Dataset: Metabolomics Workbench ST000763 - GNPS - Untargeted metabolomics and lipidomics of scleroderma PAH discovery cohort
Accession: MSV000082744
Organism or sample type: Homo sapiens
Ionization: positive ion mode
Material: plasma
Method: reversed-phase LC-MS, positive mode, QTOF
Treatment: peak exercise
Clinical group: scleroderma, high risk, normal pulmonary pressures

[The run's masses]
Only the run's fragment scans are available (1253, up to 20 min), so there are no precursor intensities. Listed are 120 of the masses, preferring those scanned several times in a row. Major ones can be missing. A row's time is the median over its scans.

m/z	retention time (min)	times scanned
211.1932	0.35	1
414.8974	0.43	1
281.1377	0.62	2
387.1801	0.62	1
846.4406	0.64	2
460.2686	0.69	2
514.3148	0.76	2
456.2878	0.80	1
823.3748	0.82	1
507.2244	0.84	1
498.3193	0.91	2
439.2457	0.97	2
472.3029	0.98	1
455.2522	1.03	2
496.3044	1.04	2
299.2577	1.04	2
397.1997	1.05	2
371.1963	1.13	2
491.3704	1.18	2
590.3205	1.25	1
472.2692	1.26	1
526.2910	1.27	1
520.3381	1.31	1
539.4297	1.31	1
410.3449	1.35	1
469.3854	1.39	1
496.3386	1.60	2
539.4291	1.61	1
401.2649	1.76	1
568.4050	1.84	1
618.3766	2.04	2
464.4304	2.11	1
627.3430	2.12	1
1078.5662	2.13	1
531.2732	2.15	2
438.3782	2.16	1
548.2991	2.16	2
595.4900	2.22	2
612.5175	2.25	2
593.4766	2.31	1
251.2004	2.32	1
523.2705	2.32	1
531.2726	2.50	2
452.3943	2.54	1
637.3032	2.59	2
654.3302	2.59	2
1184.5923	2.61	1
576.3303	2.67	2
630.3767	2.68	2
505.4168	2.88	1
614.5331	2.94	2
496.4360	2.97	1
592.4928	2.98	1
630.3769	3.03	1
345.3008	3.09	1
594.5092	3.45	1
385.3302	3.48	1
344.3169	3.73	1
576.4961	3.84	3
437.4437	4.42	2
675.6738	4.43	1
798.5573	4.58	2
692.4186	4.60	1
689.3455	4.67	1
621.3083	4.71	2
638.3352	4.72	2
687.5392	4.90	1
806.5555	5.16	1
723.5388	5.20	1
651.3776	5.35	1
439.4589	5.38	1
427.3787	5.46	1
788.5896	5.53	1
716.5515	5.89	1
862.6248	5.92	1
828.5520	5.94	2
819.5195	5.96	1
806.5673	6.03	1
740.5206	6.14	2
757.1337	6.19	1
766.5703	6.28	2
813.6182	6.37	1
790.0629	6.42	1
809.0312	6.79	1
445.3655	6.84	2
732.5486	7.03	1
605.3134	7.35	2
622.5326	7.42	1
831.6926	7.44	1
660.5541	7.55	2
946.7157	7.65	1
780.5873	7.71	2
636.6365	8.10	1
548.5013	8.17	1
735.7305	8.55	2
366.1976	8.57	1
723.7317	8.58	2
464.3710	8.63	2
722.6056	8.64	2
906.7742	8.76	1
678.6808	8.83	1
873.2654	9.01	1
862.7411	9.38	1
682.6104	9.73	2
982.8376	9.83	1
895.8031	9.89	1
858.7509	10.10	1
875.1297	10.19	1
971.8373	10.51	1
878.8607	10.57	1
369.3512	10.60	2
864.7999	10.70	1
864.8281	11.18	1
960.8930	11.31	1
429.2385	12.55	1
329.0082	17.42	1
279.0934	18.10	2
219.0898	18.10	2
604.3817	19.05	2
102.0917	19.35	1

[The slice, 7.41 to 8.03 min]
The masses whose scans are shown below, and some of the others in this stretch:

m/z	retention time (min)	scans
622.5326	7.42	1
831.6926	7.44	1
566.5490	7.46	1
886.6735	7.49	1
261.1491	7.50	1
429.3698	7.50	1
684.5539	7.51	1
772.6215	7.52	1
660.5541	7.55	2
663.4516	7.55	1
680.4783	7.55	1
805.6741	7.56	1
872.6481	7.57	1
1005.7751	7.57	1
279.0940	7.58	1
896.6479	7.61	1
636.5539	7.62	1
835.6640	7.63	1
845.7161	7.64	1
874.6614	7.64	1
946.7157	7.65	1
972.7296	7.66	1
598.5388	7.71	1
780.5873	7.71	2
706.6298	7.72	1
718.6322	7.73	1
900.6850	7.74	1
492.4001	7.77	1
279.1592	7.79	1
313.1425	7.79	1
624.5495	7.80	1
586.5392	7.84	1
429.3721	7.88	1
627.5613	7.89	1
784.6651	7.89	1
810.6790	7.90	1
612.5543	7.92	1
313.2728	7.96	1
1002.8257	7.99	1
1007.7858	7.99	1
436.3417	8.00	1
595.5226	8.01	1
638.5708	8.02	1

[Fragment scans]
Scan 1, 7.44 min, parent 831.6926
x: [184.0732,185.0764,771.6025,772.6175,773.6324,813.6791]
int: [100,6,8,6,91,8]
Best ion formula, uncertain: C47H96N2O7P+.
Assigned peaks:
- 184.0732: C5H15NO4P+

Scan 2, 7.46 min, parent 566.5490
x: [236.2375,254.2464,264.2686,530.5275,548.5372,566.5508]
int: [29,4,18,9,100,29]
Best ion formula, uncertain: C36H72NO3+. This ion alone may not settle the call.

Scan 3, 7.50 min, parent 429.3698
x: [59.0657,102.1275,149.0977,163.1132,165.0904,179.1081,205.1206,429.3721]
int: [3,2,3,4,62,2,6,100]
Composition C29H49O2+; not identified further. Likely class: Prenol lipids. A better scan would help confirm this.
Assigned peaks:
- 165.0904: C10H13O2+
- 429.3721: C29H49O2+ precursor
Ranked candidates for C29H48O2 [M+H]+:
- Cc1c(C)c2c(c(C)c1O)C=CC(C)(CCCC(C)CCCC(C)CCCC(C)C)O2 (0.24)
- C=C(C)C(CCC(C)CCCC(C)C)CCC1(C)CCc2c(C)c(O)c(C)c(C)c2O1 (0.04)
- other (0.72)

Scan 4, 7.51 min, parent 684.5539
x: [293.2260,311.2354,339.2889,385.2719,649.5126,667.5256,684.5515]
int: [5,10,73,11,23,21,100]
Tentative formulas, best first: C38H74N3O7+ 0.16.

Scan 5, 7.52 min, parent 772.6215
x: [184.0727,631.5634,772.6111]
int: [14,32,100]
Best ion formula, uncertain: C44H87NO7P+. A better scan would help confirm this.

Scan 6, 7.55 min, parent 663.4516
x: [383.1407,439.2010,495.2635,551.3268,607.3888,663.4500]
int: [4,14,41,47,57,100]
Level 2: Tris(2,4-di-tert-butylphenyl)phosphate | C42H63O4P | [M+H]+ | CC(C)(C)c1ccc(OP(=O)(Oc2ccc(C(C)(C)C)cc2C(C)(C)C)Oc2ccc(C(C)(C)C)cc2C(C)(C)C)c(C(C)(C)C)c1. Compound class: Organic acids and derivatives > Organic phosphoric acids and derivatives.
Assigned peaks:
- 383.1407: C22H24O4P+
- 551.3268: C34H48O4P+ (C8H16 lost)
- 607.3888: C38H56O4P+ (C4H8 lost)
- 663.4500: C42H64O4P+ precursor

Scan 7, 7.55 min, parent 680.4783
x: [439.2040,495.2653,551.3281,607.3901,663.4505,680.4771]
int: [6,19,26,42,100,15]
Appears at about the same time as scan 6, and together they fit one molecule, C42H63O4P, as [M+H]+ there and [M+NH4]+ here. That would make the ion C42H67NO4P+.

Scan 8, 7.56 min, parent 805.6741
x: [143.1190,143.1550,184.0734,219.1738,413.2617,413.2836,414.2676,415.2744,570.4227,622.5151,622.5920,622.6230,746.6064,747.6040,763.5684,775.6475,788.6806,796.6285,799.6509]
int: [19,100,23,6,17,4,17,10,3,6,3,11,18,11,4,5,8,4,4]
Neutral losses: C3H9N to 746.6064. By mass alone: 143.1550 C8H19N2+, 143.1190 C7H15N2O+.

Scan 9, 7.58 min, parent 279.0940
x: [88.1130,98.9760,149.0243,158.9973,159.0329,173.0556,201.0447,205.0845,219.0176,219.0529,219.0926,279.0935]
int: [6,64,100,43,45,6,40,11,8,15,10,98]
Composition C18H16OP+; not identified further. Much of the strong signal is not assigned to this ion.

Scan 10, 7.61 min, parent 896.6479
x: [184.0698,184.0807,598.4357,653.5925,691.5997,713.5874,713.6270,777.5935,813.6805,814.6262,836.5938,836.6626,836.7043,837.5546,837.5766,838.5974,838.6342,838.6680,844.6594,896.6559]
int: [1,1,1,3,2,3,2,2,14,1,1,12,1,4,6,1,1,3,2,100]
Best ion formula, uncertain: C52H92NNaO7P+. This ion alone may not settle the call.
Assigned peaks:
- 598.4357: C35H62NNaO3P+
- 836.5938: C49H84NNaO6P+ (C3H8O lost)
- 837.5766: C49H83NaO7P+ (C3H9N lost)
- 896.6559: C52H92NNaO7P+ precursor

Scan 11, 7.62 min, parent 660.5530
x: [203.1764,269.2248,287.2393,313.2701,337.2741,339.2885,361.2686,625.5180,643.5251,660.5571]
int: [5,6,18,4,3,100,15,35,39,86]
Composition C39H75NNaO5+; not identified further. This ion alone may not settle the call.
Assigned peaks:
- 643.5251: C39H72NaO5+ (NH3 lost)
- 660.5571: C39H75NNaO5+ precursor

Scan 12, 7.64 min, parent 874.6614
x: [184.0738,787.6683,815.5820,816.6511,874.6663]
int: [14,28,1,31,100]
Best ion formula, uncertain: C52H93NO7P+.

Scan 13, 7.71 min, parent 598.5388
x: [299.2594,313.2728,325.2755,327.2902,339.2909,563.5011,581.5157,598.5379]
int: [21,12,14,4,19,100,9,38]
diacylglycerol; DG 33:1; C36H68O5; [M+NH4]+.
Assigned peaks:
- 299.2594: C18H35O3+
- 313.2728: C19H37O3+
- 325.2755: C20H37O3+
- 339.2909: C21H39O3+
- 581.5157: C36H69O5+ (NH3 lost)
- 598.5379: C36H72NO5+ precursor

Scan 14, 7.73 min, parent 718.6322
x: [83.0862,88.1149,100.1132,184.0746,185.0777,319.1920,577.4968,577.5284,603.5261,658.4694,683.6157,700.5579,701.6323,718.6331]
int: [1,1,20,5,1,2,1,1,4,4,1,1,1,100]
Best ion formula, uncertain: C43H85NNaO5+. This ion alone may not settle the call.
Assigned peaks:
- 83.0862: C6H11+
- 100.1132: C6H14N+
- 718.6331: C43H85NNaO5+ precursor

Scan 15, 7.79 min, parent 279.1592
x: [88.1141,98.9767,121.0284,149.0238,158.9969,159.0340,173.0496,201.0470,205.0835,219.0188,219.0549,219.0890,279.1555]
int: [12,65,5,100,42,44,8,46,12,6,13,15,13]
Reads as calcium adduct ion (CaC10H27N2O4+).

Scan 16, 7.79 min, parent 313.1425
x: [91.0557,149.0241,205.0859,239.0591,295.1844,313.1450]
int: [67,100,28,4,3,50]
Likely Benzyl butyl phthalate, CCCCOC(=O)c1ccccc1C(=O)OCc1ccccc1 or a close isomer (C19H20O4, [M+H]+). Likely class: Benzene and substituted derivatives.
Assigned peaks:
- 149.0241: C8H5O3+ (C11H16O lost)
- 205.0859: C12H13O3+ (C7H8O lost)
- 313.1450: C19H21O4+ precursor
Ranked candidates for C19H20O4 [M+H]+:
- Benzyl butyl phthalate, CCCCOC(=O)c1ccccc1C(=O)OCc1ccccc1 (0.45)
- other (0.55)

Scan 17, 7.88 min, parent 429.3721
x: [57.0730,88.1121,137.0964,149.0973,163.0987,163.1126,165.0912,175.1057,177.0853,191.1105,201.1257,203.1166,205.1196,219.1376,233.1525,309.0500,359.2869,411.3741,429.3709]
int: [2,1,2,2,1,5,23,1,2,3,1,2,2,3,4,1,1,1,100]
Composition C29H49O2+; not identified further. A better scan would help confirm this.
Assigned peaks:
- 137.0964: C9H13O+
- 149.0973: C10H13O+
- 163.1126: C11H15O+
- 165.0912: C10H13O2+
- 219.1376: C14H19O2+
- 429.3709: C29H49O2+ precursor

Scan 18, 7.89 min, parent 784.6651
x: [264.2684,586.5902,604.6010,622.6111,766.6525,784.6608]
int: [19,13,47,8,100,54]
C46H90NO8+ fits the precursor's mass; [M+H]+ of C46H89NO8. Structure not assigned.
Assigned peaks:
- 264.2684: C18H34N+
- 586.5902: C40H76NO+ (C6H14O7 lost)
- 604.6010: C40H78NO2+ (C6H12O6 lost)
- 622.6111: C40H80NO3+ (C6H10O5 lost)
- 766.6525: C46H88NO7+ (H2O lost)
- 784.6608: C46H90NO8+ precursor

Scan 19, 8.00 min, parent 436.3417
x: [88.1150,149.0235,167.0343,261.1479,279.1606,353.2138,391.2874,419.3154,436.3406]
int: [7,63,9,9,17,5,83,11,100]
Best ion formula, uncertain: C26H46NO4+. A better scan would help confirm this.
Assigned peaks:
- 149.0235: C8H5O3+
- 167.0343: C8H7O4+
- 279.1606: C16H23O4+ (C10H23N lost)
- 419.3154: C26H43O4+ (NH3 lost)
- 436.3406: C26H46NO4+ precursor

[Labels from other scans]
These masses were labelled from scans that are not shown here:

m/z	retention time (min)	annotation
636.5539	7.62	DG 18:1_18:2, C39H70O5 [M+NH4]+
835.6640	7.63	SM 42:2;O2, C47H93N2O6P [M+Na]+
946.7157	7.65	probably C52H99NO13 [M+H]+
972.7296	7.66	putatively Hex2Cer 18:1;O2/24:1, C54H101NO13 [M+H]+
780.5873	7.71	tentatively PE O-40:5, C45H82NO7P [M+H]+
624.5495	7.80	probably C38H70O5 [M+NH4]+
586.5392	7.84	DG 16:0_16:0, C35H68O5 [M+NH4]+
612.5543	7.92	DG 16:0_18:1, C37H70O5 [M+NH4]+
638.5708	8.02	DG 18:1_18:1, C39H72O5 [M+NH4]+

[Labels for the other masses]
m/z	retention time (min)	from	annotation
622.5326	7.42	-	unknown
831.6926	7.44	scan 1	tentatively C47H96N2O7P+
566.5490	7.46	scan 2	tentatively C36H72NO3+
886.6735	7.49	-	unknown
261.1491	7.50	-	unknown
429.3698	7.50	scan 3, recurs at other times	probably C29H49O2+ (perhaps background, or a peak's tail)
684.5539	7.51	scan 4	unknown
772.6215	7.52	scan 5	tentatively C44H87NO7P+
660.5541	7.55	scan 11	probably C39H75NNaO5+
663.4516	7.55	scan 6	putatively Tris(2,4-di-tert-butylphenyl)phosphate, C42H63O4P [M+H]+, usually a lab contaminant
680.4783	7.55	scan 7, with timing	probably [M+NH4]+ of the molecule that gives 663.4516 (putatively Tris(2,4-di-tert-butylphenyl)phosphate), usually a lab contaminant
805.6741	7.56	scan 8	unknown
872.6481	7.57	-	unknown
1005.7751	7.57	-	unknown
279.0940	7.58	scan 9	probably C18H16OP+ (the spectrum may be mixed)
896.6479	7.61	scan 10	tentatively C52H92NNaO7P+
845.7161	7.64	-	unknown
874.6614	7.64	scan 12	tentatively C52H93NO7P+
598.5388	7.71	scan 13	DG 33:1, C36H68O5 [M+NH4]+
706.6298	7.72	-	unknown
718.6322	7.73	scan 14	tentatively C43H85NNaO5+
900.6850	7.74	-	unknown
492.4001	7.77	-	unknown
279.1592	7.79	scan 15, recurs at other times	probably a calcium adduct ion (perhaps background, or a peak's tail)
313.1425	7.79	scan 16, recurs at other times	likely Benzyl butyl phthalate or an isomer, C19H20O4 [M+H]+, usually a lab contaminant (perhaps background, or a peak's tail)
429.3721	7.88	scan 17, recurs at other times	probably C29H49O2+ (perhaps background, or a peak's tail)
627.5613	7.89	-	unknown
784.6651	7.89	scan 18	probably C46H89NO8 [M+H]+
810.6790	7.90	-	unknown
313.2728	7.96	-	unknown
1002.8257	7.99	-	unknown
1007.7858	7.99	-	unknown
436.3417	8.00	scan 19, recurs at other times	tentatively C26H46NO4+ (perhaps background, or a peak's tail)
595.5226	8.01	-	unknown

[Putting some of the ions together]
- At 7.55 min, 2 masses probably come from one molecule, putatively Tris(2,4-di-tert-butylphenyl)phosphate (C42H63O4P), usually a lab contaminant: 663.4516 [M+H]+ and 680.4783 [M+NH4]+.